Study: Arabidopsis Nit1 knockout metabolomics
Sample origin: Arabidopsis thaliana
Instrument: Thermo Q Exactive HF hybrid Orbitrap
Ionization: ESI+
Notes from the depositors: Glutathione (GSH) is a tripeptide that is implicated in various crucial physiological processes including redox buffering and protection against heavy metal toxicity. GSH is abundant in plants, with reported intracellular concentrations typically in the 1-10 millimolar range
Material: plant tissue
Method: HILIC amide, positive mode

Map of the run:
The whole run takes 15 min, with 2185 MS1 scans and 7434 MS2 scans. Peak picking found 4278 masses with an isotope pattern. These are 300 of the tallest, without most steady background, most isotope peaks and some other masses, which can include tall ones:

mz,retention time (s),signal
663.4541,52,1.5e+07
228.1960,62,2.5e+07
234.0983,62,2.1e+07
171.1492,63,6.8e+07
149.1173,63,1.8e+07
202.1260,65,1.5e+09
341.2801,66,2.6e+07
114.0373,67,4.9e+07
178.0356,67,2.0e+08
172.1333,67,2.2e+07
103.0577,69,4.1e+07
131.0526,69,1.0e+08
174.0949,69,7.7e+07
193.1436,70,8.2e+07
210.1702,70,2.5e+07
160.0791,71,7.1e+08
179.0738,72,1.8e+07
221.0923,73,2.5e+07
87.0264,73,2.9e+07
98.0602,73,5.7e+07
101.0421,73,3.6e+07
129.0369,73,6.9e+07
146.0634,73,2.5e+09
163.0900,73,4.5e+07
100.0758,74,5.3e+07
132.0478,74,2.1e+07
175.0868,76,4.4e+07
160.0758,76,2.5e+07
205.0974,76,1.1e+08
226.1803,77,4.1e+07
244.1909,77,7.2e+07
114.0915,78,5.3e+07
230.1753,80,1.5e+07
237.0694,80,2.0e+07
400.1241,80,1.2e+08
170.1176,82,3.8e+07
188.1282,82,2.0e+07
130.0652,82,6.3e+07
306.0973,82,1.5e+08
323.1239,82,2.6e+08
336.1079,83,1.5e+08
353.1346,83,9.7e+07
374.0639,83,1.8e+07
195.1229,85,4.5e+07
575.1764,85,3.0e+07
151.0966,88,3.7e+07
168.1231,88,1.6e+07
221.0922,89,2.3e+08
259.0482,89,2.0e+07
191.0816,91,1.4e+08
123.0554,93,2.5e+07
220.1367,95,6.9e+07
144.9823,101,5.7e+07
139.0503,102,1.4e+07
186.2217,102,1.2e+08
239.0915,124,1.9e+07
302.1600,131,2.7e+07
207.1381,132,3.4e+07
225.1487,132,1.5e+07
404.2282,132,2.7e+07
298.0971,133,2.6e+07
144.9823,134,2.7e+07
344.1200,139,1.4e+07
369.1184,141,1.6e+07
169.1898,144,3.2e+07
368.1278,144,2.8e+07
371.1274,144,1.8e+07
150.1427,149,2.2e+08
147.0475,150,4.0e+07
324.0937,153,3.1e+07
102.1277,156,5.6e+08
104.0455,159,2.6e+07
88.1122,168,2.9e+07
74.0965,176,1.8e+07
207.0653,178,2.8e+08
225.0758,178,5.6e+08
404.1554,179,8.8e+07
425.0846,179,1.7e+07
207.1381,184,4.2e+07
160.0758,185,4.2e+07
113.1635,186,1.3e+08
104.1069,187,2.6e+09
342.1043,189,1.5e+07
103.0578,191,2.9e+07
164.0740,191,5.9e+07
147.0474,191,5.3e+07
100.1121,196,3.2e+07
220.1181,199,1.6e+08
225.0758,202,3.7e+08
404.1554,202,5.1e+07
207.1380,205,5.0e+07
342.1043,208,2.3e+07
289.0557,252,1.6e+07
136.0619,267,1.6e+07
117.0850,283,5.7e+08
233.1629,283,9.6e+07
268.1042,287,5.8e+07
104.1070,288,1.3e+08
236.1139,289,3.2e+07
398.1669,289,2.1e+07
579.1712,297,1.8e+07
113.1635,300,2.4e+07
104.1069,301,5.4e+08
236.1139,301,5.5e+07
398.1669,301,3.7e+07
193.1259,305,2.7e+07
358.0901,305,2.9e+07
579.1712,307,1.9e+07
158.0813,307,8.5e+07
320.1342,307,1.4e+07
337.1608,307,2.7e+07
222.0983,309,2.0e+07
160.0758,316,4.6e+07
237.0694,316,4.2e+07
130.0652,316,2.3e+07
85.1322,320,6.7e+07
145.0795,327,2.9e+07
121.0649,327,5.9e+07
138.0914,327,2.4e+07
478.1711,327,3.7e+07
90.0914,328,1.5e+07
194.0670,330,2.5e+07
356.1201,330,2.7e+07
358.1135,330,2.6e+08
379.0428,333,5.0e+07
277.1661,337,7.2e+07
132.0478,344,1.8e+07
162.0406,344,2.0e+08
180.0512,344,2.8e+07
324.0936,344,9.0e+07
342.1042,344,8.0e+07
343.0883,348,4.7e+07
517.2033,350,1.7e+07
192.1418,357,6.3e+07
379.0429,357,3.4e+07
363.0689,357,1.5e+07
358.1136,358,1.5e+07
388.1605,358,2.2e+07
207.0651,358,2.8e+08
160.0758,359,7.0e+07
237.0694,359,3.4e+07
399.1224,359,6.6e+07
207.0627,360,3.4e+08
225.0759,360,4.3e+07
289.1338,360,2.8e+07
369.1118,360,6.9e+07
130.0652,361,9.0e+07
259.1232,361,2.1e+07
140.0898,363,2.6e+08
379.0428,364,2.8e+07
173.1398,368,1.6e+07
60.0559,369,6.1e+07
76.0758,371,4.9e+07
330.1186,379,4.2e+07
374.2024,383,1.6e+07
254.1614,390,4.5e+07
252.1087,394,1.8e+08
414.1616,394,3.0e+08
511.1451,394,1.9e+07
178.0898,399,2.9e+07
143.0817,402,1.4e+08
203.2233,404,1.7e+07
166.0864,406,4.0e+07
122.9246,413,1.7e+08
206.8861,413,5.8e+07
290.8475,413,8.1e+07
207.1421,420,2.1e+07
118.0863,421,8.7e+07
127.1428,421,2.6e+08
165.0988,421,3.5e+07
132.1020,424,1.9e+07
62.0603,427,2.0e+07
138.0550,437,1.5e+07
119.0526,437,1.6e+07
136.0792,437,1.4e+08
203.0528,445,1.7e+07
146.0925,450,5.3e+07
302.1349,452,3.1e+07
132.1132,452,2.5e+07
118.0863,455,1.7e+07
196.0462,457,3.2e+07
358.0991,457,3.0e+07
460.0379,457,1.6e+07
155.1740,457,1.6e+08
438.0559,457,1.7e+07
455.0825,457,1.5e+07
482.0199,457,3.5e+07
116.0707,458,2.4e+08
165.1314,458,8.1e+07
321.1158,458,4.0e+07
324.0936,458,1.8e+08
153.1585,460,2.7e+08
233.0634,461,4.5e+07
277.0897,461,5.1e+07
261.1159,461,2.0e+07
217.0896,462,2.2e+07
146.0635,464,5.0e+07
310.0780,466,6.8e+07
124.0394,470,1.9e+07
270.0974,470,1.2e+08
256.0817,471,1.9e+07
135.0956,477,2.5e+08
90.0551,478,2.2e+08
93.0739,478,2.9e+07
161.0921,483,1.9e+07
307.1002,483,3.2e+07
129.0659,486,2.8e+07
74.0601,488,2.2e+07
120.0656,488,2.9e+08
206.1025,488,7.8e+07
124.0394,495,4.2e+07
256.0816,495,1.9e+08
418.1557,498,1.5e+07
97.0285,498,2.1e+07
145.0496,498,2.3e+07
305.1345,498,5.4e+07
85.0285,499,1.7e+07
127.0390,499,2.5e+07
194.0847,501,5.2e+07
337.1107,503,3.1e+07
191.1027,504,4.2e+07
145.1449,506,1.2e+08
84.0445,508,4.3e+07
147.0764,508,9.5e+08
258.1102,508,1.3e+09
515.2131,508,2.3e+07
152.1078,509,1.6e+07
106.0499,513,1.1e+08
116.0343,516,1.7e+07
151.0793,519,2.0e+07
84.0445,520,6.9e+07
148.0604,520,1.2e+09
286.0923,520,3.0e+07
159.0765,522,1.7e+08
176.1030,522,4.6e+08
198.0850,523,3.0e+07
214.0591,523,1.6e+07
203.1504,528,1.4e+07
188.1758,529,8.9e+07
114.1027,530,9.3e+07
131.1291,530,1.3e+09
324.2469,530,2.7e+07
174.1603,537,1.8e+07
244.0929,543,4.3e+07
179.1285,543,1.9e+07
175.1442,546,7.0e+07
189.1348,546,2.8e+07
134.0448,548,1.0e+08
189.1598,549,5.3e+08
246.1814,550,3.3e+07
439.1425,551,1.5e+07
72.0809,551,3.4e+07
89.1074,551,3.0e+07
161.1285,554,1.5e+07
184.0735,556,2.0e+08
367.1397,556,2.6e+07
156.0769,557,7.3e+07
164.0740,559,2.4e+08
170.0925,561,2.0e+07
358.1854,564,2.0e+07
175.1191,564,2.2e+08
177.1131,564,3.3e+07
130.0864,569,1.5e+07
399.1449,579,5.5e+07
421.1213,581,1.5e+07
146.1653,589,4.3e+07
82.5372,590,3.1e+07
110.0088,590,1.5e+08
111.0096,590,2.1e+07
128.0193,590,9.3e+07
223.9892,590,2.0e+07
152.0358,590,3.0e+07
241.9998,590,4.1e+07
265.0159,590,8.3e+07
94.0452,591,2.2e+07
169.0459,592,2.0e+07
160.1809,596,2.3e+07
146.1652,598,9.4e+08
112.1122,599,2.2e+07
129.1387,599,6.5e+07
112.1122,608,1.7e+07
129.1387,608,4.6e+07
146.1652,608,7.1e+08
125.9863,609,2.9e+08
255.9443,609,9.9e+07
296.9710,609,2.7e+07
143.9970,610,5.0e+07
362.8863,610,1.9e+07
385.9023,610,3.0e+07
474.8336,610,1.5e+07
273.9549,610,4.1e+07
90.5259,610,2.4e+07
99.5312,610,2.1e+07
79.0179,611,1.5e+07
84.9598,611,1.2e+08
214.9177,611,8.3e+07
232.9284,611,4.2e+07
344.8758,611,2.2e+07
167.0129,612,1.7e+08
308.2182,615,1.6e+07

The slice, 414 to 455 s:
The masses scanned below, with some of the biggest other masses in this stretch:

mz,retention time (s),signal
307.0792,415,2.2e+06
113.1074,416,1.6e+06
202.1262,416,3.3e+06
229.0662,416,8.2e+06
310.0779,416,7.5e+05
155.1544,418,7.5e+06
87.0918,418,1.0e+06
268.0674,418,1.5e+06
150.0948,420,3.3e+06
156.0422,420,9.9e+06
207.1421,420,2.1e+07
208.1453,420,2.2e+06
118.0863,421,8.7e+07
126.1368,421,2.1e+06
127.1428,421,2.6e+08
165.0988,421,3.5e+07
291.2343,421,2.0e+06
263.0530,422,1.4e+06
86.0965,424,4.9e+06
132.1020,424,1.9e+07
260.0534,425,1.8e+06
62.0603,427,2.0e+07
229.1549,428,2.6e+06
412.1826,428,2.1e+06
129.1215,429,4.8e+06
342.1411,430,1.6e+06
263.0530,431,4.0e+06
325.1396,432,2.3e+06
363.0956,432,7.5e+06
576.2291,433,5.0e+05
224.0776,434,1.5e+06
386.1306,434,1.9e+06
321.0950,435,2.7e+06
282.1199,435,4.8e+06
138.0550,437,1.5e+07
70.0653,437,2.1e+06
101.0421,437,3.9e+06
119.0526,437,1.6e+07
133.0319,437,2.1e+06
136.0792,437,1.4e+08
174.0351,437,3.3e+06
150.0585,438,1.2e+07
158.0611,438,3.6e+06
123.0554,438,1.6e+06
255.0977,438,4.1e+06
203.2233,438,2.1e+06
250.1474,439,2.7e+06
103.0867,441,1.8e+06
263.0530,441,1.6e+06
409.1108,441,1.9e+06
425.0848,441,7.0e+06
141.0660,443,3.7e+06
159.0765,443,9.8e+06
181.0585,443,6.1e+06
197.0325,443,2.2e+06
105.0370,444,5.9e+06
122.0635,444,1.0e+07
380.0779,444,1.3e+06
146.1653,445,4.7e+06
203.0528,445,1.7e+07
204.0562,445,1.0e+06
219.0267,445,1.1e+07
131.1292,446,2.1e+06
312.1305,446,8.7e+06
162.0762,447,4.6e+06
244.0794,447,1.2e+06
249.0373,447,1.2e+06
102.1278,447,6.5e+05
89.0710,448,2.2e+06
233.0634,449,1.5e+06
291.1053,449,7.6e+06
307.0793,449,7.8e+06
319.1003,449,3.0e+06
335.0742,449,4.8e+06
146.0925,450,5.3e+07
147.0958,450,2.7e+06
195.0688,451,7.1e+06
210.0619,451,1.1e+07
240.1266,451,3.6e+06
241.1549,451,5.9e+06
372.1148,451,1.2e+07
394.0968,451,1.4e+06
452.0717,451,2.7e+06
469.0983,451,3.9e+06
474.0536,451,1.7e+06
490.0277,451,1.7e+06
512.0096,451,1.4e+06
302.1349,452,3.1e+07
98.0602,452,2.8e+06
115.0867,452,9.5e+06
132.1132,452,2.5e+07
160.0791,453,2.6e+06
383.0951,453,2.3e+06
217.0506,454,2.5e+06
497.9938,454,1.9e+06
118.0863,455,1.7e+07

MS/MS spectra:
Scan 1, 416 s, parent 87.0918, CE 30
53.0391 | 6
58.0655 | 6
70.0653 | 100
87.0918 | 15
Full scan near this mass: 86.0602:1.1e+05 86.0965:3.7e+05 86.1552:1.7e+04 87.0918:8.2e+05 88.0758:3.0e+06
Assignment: Neutral losses: NH3 to 70.0653. Ion formula probably C4H11N2+. The call may need more than this one scan.
Structure candidates for C4H10N2 [M+H]+, most likely first:
- 2-methylprop-1-ene-1,1-diamine, CC(C)=C(N)N, p=0.08
- 1-imino-2-methylpropan-2-amine, CC(C)(N)C=N, p=0.03
- but-3-ene-1,1-diamine, C=CCC(N)N, p=0.03
- 2-(methylideneamino)propan-2-amine, C=NC(C)(C)N, p=0.03
- other, p=0.83

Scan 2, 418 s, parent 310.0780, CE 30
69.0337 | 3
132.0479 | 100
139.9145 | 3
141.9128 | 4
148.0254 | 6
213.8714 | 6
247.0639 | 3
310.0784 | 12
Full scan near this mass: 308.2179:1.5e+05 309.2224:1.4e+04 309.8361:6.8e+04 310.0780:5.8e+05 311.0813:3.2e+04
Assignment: Tentative formulas, best first: C11H20NO5S2+ 0.73; C14H17ClN3OS+ 0.26. Top candidate: [M+H]+ of C11H19NO5S2. Assuming C11H20NO5S2+: assigned ions: 148.0254 C5H10NS2+, 132.0479 C5H10NOS+.

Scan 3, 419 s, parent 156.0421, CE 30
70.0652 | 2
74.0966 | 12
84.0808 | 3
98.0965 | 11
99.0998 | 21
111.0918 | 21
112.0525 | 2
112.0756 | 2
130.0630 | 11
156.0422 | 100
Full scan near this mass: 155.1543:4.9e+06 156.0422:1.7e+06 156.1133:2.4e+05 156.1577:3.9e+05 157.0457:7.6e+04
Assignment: Neutral losses: CO2 to 112.0525.

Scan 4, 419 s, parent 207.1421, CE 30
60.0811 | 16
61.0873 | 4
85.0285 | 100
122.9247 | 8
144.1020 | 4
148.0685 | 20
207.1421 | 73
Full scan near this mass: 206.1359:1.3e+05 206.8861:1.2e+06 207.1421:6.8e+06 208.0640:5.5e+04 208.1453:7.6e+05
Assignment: Neutral losses: C3H9N to 148.0685.

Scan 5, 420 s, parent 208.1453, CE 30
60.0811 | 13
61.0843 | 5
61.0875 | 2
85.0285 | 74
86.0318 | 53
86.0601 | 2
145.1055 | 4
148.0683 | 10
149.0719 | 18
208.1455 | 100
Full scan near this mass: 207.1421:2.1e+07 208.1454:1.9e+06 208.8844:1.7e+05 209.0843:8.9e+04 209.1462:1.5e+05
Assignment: Neutral losses: C3H9N to 149.0719. By mass alone: 60.0811 C3H10N+.

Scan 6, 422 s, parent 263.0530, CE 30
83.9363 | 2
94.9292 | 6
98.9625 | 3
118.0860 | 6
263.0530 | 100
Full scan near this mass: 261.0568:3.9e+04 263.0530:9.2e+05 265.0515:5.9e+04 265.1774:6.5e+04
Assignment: Reads as inorganic or metal-containing ion.

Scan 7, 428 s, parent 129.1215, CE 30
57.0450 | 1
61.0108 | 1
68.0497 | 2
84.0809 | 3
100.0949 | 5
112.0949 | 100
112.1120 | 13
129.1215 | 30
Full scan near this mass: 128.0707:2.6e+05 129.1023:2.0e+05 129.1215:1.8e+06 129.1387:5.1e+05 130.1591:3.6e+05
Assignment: Neutral losses: NH3 to 112.0949.

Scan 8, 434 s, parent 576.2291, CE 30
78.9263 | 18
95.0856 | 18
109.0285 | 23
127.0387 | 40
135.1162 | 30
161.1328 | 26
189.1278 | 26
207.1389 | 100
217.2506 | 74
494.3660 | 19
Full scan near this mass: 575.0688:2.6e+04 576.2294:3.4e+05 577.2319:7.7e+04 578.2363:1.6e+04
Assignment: Assigned product ions: 207.1389 C13H19O2+, 135.1162 C10H15+, 127.0387 C6H7O3+. Ion formula probably C25H38NO14+.

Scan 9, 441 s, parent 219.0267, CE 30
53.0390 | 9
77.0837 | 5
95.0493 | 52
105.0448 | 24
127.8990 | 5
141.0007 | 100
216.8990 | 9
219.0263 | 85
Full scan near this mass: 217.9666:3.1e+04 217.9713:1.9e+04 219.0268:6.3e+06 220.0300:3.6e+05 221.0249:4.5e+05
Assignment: By mass alone: 95.0493 C6H7O+, 53.0390 C4H5+.

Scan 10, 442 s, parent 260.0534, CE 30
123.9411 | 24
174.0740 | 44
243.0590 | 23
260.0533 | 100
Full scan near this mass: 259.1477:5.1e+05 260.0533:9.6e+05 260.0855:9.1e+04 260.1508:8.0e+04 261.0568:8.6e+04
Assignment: Ion formula probably C6H15NO8P+. A better scan would help confirm this.

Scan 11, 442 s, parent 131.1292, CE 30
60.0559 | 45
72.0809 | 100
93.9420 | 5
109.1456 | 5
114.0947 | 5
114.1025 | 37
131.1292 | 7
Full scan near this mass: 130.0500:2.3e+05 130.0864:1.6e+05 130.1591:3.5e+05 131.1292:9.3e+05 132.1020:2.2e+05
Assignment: Neutral losses: NH3 to 114.1025. Assigned ions: 114.1025 C5H12N3+, 72.0809 C4H10N+. Likely Agmatine, N=C(N)NCCCCN or a close isomer (C5H14N4, [M+H]+).
Structure candidates for C5H14N4 [M+H]+, most likely first:
- Agmatine, N=C(N)NCCCCN, p=0.47
- other, p=0.53

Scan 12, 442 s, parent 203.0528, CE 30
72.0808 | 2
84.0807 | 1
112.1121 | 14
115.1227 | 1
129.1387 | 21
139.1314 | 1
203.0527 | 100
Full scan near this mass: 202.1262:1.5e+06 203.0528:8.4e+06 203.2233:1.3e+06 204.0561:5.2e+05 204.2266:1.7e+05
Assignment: Ion formula probably C6H12NaO6+. A better scan would help confirm this.

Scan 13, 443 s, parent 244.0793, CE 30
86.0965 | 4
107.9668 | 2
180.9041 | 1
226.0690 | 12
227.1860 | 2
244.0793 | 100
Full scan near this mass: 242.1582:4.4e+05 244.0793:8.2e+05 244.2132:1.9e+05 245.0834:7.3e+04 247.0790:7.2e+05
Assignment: Neutral losses: H2O to 226.0690. Fragments: 226.0690 C8H13NNaO5+, 86.0965 C5H12N+. Ion formula probably C8H15NNaO6+.

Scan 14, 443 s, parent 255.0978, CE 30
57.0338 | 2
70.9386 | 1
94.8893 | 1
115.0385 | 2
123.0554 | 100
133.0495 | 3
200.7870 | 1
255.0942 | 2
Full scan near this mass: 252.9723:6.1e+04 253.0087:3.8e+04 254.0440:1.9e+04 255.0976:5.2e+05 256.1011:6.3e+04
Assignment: Best structure, with high confidence: Nicotinamide riboside, NC(=O)c1ccc[n+](C2OC(CO)C(O)C2O)c1 (C11H15N2O5, [M]+).
Structure candidates for C11H15N2O5 [M]+, most likely first:
- Nicotinamide riboside, NC(=O)c1ccc[n+](C2OC(CO)C(O)C2O)c1, p=0.94
- other, p=0.06

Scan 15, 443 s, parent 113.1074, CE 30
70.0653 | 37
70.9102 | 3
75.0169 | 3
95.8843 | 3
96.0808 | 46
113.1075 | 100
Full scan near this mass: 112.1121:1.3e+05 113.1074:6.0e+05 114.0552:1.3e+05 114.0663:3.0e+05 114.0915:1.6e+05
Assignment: Fragments: 96.0808 C6H10N+, 70.0653 C4H8N+. C6H13N2+; most likely C6H12N2 as [M+H]+. No structure assigned.

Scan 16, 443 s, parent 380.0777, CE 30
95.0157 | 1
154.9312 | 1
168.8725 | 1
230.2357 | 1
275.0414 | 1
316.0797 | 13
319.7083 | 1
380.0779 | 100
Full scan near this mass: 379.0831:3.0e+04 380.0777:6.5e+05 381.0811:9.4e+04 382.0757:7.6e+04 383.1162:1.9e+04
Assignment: No annotation.

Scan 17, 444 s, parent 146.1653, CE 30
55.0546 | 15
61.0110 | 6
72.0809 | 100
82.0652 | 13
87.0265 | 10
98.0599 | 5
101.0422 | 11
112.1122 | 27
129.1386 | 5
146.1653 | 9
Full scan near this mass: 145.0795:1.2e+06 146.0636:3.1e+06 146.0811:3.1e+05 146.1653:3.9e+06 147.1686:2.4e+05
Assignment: Assigned ions: 129.1386 C7H17N2+, 72.0809 C4H10N+, 55.0546 C4H7+. Level 2: spermidine | C7H19N3 | [M+H]+ | NCCCCNCCCN

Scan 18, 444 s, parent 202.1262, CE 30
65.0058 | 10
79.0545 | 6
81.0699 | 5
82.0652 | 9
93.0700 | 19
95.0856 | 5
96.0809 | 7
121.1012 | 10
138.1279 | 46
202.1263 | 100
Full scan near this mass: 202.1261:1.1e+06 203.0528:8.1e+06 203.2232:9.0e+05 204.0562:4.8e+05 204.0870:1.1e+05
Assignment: Peaks explained: 138.1279 C9H16N+, 121.1012 C9H13+, 96.0809 C6H10N+, 93.0700 C7H9+, 82.0652 C5H8N+, 79.0545 C6H7+. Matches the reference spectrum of 9-methanesulfinylnonanenitrile. Formula C10H19NOS, ion [M+H]+, structure CS(=O)CCCCCCCCC#N. A positional isomer or stereoisomer could give the same spectrum.

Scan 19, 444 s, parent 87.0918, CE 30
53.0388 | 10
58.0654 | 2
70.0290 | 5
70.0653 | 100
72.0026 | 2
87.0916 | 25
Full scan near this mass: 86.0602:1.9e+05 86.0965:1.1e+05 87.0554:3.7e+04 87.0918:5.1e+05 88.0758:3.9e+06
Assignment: Neutral losses: NH3 to 70.0653. C4H11N2+; most likely C4H10N2 as [M+H]+. No structure assigned. A better scan would help confirm this.
Structure candidates for C4H10N2 [M+H]+, most likely first:
- 2-methylcyclopropane-1,1-diamine, CC1CC1(N)N, p=0.12
- 3-iminobutan-2-amine, CC(=N)C(C)N, p=0.06
- 1-imino-2-methylpropan-2-amine, CC(C)(N)C=N, p=0.05
- other, p=0.77

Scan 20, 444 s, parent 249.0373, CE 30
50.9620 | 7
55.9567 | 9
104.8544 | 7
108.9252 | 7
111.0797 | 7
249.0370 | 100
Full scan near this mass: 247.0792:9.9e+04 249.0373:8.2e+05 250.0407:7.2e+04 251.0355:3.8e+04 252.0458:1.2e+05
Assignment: Reads as inorganic or metal-containing ion.

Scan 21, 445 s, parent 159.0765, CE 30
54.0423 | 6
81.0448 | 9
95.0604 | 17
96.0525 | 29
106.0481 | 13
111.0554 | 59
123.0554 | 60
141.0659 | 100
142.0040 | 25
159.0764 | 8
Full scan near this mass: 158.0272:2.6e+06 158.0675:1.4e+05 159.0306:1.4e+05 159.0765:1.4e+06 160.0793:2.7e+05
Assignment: Neutral losses: H2O to 141.0659, 2 H2O to 123.0554, CH2O2 + H2O to 95.0604. Fragments: 141.0659 C6H9N2O2+, 123.0554 C6H7N2O+, 111.0554 C5H7N2O+. Likely 1-(1H-imidazol-4-yl)propane-1,2,3-triol, OCC(O)C(O)c1c[nH]cn1 (C6H10N2O3, [M+H]+).
Structure candidates for C6H10N2O3 [M+H]+, most likely first:
- 1-(1H-imidazol-4-yl)propane-1,2,3-triol, OCC(O)C(O)c1c[nH]cn1, p=0.75
- other, p=0.25

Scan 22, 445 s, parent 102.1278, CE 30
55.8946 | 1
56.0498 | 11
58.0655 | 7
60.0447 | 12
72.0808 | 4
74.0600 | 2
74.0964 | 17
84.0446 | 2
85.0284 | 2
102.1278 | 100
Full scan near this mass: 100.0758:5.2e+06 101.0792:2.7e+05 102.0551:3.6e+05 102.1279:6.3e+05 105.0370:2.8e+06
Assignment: Neutral losses: C2H4 to 74.0964. Fragment formulas: 74.0964 C4H12N+, 72.0808 C4H10N+, 58.0655 C3H8N+. [M+H]+ of C6H15N; best candidate, uncertain: Triethylamine, CCN(CC)CC.

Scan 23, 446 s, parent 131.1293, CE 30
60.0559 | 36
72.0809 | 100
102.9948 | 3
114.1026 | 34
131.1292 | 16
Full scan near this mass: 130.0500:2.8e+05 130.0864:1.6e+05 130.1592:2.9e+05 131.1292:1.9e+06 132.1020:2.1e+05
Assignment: Neutral losses: NH3 to 114.1026. Fragments: 114.1026 C5H12N3+, 72.0809 C4H10N+. Likely Agmatine, N=C(N)NCCCCN or a close isomer (C5H14N4, [M+H]+).
Structure candidates for C5H14N4 [M+H]+, most likely first:
- Agmatine, N=C(N)NCCCCN, p=0.47
- other, p=0.53

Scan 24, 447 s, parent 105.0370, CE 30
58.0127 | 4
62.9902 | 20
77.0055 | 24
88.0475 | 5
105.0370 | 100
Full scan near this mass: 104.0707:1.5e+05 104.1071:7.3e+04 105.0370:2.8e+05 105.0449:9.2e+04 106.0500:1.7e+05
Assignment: Neutral losses: C2H4 to 77.0055, C3H6 to 62.9902. Fragment formulas: 77.0055 C2H5OS+, 62.9902 CH3OS+. C4H9OS+; most likely C4H8OS as [M+H]+. No structure assigned.
Structure candidates for C4H8OS [M+H]+, most likely first:
- S-Ethyl ethanethioate, CCSC(C)=O, p=0.28
- tetrahydrothiophene 1-oxide, O=S1CCCC1, p=0.07
- 3-sulfanylbut-3-en-1-ol, C=C(S)CCO, p=0.04
- other, p=0.61

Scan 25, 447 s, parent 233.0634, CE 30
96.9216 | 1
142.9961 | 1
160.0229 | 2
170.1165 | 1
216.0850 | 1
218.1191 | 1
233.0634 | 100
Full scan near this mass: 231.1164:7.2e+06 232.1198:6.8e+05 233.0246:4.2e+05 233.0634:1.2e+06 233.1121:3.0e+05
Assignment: Composition C7H14NaO7+; not identified further. A better scan would help confirm this.

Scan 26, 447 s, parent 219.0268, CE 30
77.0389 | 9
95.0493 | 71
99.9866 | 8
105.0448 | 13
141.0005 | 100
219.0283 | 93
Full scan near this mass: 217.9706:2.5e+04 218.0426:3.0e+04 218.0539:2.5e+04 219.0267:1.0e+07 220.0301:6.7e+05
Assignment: By mass alone: 95.0493 C6H7O+, 77.0389 C6H5+.

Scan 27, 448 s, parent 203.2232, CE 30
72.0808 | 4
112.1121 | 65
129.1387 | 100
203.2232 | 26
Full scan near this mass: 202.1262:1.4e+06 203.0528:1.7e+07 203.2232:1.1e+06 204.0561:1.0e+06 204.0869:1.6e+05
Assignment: Fragment formulas: 129.1387 C7H17N2+, 72.0808 C4H10N+. [M+H]+ of C10H26N4; best candidate, uncertain: Spermine, NCCCNCCCCNCCCN. Likely class: Organonitrogen compounds. The spectrum may be mixed.
Structure candidates for C10H26N4 [M+H]+, most likely first:
- Spermine, NCCCNCCCCNCCCN, p=0.68
- other, p=0.32

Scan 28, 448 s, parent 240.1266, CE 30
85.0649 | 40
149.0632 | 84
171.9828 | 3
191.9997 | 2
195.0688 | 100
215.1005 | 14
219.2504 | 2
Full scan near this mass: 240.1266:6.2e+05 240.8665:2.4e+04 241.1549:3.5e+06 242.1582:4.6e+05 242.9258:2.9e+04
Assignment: Neutral losses: C2H7N to 195.0688, C3H9NO2 to 149.0632. Assigned product ions: 195.0688 C7H15O4S+, 149.0632 C6H13O2S+, 85.0649 C5H9O+. Ion formula probably C9H22NO4S+.

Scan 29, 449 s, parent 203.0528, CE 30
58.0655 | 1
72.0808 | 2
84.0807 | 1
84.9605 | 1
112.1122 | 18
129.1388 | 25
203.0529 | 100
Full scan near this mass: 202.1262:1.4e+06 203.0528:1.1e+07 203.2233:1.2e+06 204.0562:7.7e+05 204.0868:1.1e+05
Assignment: Ion formula probably C6H12NaO6+. A better scan would help confirm this.

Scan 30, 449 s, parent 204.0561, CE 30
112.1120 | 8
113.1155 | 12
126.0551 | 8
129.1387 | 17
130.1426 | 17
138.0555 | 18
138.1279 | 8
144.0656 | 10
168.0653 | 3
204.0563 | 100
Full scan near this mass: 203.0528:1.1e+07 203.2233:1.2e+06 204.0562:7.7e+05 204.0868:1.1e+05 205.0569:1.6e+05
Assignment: Ion formula probably C6H12NaO6+. The selected precursor is its M+1 isotope peak.

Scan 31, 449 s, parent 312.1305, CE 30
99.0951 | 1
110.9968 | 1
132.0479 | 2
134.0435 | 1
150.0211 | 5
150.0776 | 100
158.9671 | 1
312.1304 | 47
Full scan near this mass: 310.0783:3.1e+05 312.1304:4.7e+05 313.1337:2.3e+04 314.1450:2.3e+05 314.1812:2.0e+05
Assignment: Neutral losses: C6H10O5 to 150.0776. C12H18N5O5+; most likely C12H17N5O5 as [M+H]+. No structure assigned.
Structure candidates for C12H17N5O5 [M+H]+, most likely first:
- CNc1ncnc2c1ncn2C1OC(CO)C(O)C(O)C1O, p=0.13
- other, p=0.87

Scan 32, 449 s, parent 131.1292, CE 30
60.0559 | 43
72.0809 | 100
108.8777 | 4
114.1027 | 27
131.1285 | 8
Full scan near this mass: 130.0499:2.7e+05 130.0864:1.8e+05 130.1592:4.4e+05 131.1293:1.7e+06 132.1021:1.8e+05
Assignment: Neutral losses: NH3 to 114.1027. Assigned ions: 114.1027 C5H12N3+, 72.0809 C4H10N+. Likely Agmatine, N=C(N)NCCCCN or a close isomer (C5H14N4, [M+H]+).
Structure candidates for C5H14N4 [M+H]+, most likely first:
- Agmatine, N=C(N)NCCCCN, p=0.47
- other, p=0.53

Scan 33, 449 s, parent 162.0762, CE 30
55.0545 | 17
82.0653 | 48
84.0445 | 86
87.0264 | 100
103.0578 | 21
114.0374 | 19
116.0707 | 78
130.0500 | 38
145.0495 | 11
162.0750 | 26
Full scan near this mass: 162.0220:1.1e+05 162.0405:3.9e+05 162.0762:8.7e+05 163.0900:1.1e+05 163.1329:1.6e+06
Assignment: Neutral losses: NH3 to 145.0495, CH4O to 130.0500, CH2O2 to 116.0707. Assigned ions: 116.0707 C5H10NO2+, 84.0445 C4H6NO+, 82.0653 C5H8N+. Likely Glutamic acid gamma methyl ester, COC(=O)CCC(N)C(=O)O (C6H11NO4, [M+H]+). Likely class: Carboxylic acids and derivatives.
Structure candidates for C6H11NO4 [M+H]+, most likely first:
- Glutamic acid gamma methyl ester, COC(=O)CCC(N)C(=O)O, p=0.72
- methyl glutamate, COC(=O)C(N)CCC(=O)O, p=0.03
- other, p=0.25

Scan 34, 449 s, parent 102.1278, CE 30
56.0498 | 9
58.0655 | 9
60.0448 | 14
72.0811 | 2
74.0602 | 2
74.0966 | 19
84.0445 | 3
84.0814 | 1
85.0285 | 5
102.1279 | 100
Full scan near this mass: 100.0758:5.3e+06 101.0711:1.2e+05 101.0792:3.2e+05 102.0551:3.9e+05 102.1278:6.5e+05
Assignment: Neutral losses: C2H4 to 74.0966. Assigned product ions: 74.0966 C4H12N+, 72.0811 C4H10N+, 58.0655 C3H8N+. [M+H]+ of C6H15N; best candidate, uncertain: Triethylamine, CCN(CC)CC.

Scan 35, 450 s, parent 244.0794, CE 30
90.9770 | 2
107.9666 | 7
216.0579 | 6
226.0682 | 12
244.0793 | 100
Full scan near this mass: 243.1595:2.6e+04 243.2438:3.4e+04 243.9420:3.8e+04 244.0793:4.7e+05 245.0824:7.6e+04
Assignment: Neutral losses: H2O to 226.0682. Composition C8H15NNaO6+; not identified further. A better scan would help confirm this.

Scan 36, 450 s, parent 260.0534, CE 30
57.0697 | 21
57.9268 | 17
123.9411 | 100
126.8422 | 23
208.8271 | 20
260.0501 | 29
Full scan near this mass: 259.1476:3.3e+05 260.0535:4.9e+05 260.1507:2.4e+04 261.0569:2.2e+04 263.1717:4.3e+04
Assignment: Reads as inorganic or metal-containing ion.

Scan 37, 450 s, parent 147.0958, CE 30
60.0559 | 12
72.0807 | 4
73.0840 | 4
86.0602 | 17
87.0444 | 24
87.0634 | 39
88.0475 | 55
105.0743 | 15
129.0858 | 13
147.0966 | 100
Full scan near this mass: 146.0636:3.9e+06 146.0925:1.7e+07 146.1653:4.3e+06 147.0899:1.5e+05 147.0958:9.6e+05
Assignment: Neutral losses: H2O to 129.0858. Composition C5H12N3O2+; not identified further. The selected precursor is its M+1 isotope peak.

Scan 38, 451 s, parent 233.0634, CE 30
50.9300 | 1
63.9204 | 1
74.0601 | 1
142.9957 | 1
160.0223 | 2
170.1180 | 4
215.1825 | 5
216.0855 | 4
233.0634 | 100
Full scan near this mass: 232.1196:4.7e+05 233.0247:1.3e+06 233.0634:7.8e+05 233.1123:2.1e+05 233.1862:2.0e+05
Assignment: Composition C7H14NaO7+; not identified further. A better scan would help confirm this. The spectrum may be mixed.

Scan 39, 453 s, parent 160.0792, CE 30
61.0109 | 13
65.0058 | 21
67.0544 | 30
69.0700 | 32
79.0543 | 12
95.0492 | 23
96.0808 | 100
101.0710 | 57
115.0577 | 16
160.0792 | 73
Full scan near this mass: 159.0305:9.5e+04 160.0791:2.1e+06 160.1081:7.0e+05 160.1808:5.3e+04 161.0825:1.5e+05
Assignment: Neutral losses: CH3NO to 115.0577. Fragment formulas: 96.0808 C6H10N+, 95.0492 C6H7O+, 69.0700 C5H9+, 67.0544 C5H7+. C7H14NOS+; most likely C7H13NOS as [M+H]+. No structure assigned.
Structure candidates for C7H13NOS [M+H]+, most likely first:
- 6-methylsulfinylhexanenitrile, C[S+]([O-])CCCCCC#N, p=0.40
- 6-(methylthio)hexanenitrile oxide, CSCCCCCC#[N+][O-], p=0.09
- other, p=0.51

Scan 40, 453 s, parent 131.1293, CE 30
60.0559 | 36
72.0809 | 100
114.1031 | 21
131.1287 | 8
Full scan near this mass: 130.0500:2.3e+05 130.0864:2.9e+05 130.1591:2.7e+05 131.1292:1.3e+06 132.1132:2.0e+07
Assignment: Neutral losses: NH3 to 114.1031. Assigned ions: 114.1031 C5H12N3+, 72.0809 C4H10N+. Likely Agmatine, N=C(N)NCCCCN or a close isomer (C5H14N4, [M+H]+). Likely class: Organonitrogen compounds.
Structure candidates for C5H14N4 [M+H]+, most likely first:
- Agmatine, N=C(N)NCCCCN, p=0.47
- other, p=0.53

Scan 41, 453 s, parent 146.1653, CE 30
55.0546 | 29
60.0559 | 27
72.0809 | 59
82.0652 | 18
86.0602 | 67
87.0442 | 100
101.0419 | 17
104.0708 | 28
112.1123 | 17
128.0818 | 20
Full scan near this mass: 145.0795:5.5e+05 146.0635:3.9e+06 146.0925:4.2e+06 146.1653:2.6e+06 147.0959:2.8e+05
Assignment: Assigned product ions: 72.0809 C4H10N+, 55.0546 C4H7+. Composition C7H20N3+; not identified further. The spectrum may be mixed.

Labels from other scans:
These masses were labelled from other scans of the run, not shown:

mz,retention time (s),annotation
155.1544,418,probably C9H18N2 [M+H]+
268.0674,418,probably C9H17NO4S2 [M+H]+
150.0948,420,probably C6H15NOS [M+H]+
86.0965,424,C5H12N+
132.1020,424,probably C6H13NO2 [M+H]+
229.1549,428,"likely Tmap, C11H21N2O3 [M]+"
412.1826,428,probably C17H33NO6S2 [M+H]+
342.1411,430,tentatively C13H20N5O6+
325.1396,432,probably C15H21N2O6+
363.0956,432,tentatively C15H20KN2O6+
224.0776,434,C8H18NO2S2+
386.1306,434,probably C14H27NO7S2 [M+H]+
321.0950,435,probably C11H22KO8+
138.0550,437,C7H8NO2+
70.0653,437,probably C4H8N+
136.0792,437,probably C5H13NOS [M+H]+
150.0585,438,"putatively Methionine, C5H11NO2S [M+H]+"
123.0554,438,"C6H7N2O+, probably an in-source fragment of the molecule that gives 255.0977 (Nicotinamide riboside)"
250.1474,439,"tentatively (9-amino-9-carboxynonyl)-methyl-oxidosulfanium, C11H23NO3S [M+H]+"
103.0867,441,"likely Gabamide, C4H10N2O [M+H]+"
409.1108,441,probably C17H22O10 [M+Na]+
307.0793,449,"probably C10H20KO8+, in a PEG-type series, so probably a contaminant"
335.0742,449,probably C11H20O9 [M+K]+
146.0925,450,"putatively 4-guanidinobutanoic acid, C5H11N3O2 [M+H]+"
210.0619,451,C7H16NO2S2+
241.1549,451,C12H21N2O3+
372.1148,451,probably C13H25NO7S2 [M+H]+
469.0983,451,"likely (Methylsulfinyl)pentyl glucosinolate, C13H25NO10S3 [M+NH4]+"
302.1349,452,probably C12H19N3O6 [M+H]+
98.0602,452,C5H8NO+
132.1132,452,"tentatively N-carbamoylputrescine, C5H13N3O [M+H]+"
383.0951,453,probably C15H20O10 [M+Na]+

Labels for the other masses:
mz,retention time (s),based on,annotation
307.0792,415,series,"probably an ethoxylated polymer, in a series 44.026 Da apart in neutral mass"
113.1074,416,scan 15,probably C6H12N2 [M+H]+
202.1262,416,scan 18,"putatively 9-methanesulfinylnonanenitrile, C10H19NOS [M+H]+"
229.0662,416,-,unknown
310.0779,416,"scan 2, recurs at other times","unknown (perhaps background, or a peak's tail)"
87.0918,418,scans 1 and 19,probably C4H10N2 [M+H]+
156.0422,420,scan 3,unknown
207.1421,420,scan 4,unknown
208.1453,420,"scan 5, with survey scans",probably an isotope peak of 207.1421
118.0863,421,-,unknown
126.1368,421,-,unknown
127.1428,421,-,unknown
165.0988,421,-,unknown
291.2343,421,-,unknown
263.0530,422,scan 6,probably an inorganic or metal-containing ion
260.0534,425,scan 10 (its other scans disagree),tentatively C6H15NO8P+
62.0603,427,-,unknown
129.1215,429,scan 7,unknown
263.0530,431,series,"probably an ethoxylated polymer, in a series 44.026 Da apart in neutral mass"
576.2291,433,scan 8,tentatively C25H38NO14+
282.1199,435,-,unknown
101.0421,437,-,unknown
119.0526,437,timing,probably [M+H-NH3]+ of the molecule that gives 136.0792 (C5H13NOS)
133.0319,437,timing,probably [M+H-NH3]+ of the molecule that gives 150.0585 (putatively Methionine)
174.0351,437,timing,probably [M+K]+ of the molecule that gives 136.0792 (C5H13NOS)
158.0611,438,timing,probably [M+Na]+ of the molecule that gives 136.0792 (C5H13NOS)
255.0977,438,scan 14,"Nicotinamide riboside, C11H15N2O5 [M]+"
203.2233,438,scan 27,"tentatively Spermine, C10H26N4 [M+H]+ (the spectrum may be mixed)"
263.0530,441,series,"probably an ethoxylated polymer, in a series 44.026 Da apart in neutral mass"
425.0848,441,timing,probably [M+K]+ of the molecule that gives 409.1108 (C17H22O10)
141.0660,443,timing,"probably [M+H-H2O]+ of the molecule that gives 159.0765 (likely 1-(1H-imidazol-4-yl)propane-1,2,3-triol)"
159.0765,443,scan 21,"likely 1-(1H-imidazol-4-yl)propane-1,2,3-triol, C6H10N2O3 [M+H]+"
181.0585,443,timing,"probably [M+Na]+ of the molecule that gives 159.0765 (likely 1-(1H-imidazol-4-yl)propane-1,2,3-triol)"
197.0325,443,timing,"probably [M+K]+ of the molecule that gives 159.0765 (likely 1-(1H-imidazol-4-yl)propane-1,2,3-triol)"
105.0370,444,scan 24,probably C4H8OS [M+H]+
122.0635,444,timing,probably [M+NH4]+ of the molecule that gives 105.0370 (C4H8OS)
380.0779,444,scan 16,unknown
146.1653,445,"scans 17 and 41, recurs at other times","putatively spermidine, C7H19N3 [M+H]+ (perhaps background, or a peak's tail)"
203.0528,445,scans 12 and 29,tentatively C6H12NaO6+
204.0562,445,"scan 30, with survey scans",probably an isotope peak of 203.0528
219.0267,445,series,"probably an ethoxylated polymer, in a series 44.026 Da apart in neutral mass"
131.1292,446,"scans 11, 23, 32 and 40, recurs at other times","likely Agmatine or an isomer, C5H14N4 [M+H]+ (perhaps background, or a peak's tail)"
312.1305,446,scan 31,probably C12H17N5O5 [M+H]+
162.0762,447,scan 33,"likely Glutamic acid gamma methyl ester, C6H11NO4 [M+H]+"
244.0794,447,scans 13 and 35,tentatively C8H15NNaO6+
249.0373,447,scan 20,probably an inorganic or metal-containing ion
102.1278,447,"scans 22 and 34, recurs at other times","tentatively Triethylamine, C6H15N [M+H]+, usually a lab contaminant (perhaps background, or a peak's tail)"
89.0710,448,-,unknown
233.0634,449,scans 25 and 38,probably C7H14NaO7+
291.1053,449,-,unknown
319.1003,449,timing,probably [M+Na]+ of the molecule that gives 335.0742 (C11H20O9)
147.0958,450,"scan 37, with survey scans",probably an isotope peak of 146.0925
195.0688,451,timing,probably an in-source fragment of the molecule that gives 240.1266 (tentatively C9H22NO4S+)
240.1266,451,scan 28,tentatively C9H22NO4S+
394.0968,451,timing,probably [M+Na]+ of the molecule that gives 372.1148 (C13H25NO7S2)
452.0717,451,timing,probably [M+H]+ of the molecule that gives 469.0983 (likely (Methylsulfinyl)pentyl glucosinolate)
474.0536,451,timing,probably [M+Na]+ of the molecule that gives 469.0983 (likely (Methylsulfinyl)pentyl glucosinolate)
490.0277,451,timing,probably [M+K]+ of the molecule that gives 469.0983 (likely (Methylsulfinyl)pentyl glucosinolate)
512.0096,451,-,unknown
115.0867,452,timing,probably [M+H-NH3]+ of the molecule that gives 132.1132 (tentatively N-carbamoylputrescine)
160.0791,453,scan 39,probably C7H13NOS [M+H]+
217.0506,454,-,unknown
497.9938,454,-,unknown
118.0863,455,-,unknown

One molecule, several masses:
- At 437 s, 4 masses probably come from one molecule, C5H13NOS: 136.0792 [M+H]+, 158.0611 [M+Na]+, 174.0351 [M+K]+ and 119.0526 [M+H-NH3]+.
- At 438 s, 2 masses probably come from one molecule, putatively Methionine (C5H11NO2S): 150.0585 [M+H]+ and 133.0319 [M+H-NH3]+.
- At 438 s, 2 masses probably come from one molecule, Nicotinamide riboside (C11H15N2O5): 255.0977 [M]+ and 123.0554 fragment.
- At 441 s, 2 masses probably come from one molecule, C17H22O10: 409.1108 [M+Na]+ and 425.0848 [M+K]+.
- At 443 s, 4 masses probably come from one molecule, likely 1-(1H-imidazol-4-yl)propane-1,2,3-triol (C6H10N2O3): 159.0765 [M+H]+, 181.0585 [M+Na]+, 197.0325 [M+K]+ and 141.0660 [M+H-H2O]+.
- At 444 s, 2 masses probably come from one molecule, C4H8OS: 105.0370 [M+H]+ and 122.0635 [M+NH4]+.
- At 449 s, 2 masses probably come from one molecule, C11H20O9: 335.0742 [M+K]+ and 319.1003 [M+Na]+.
- At 451 s, 4 masses probably come from one molecule, likely (Methylsulfinyl)pentyl glucosinolate (C13H25NO10S3): 469.0983 [M+NH4]+, 452.0717 [M+H]+, 474.0536 [M+Na]+ and 490.0277 [M+K]+.
- At 451 s, 2 masses probably come from one molecule, C13H25NO7S2: 372.1148 [M+H]+ and 394.0968 [M+Na]+.
- At 452 s, 2 masses probably come from one molecule, tentatively N-carbamoylputrescine (C5H13N3O): 132.1132 [M+H]+ and 115.0867 [M+H-NH3]+.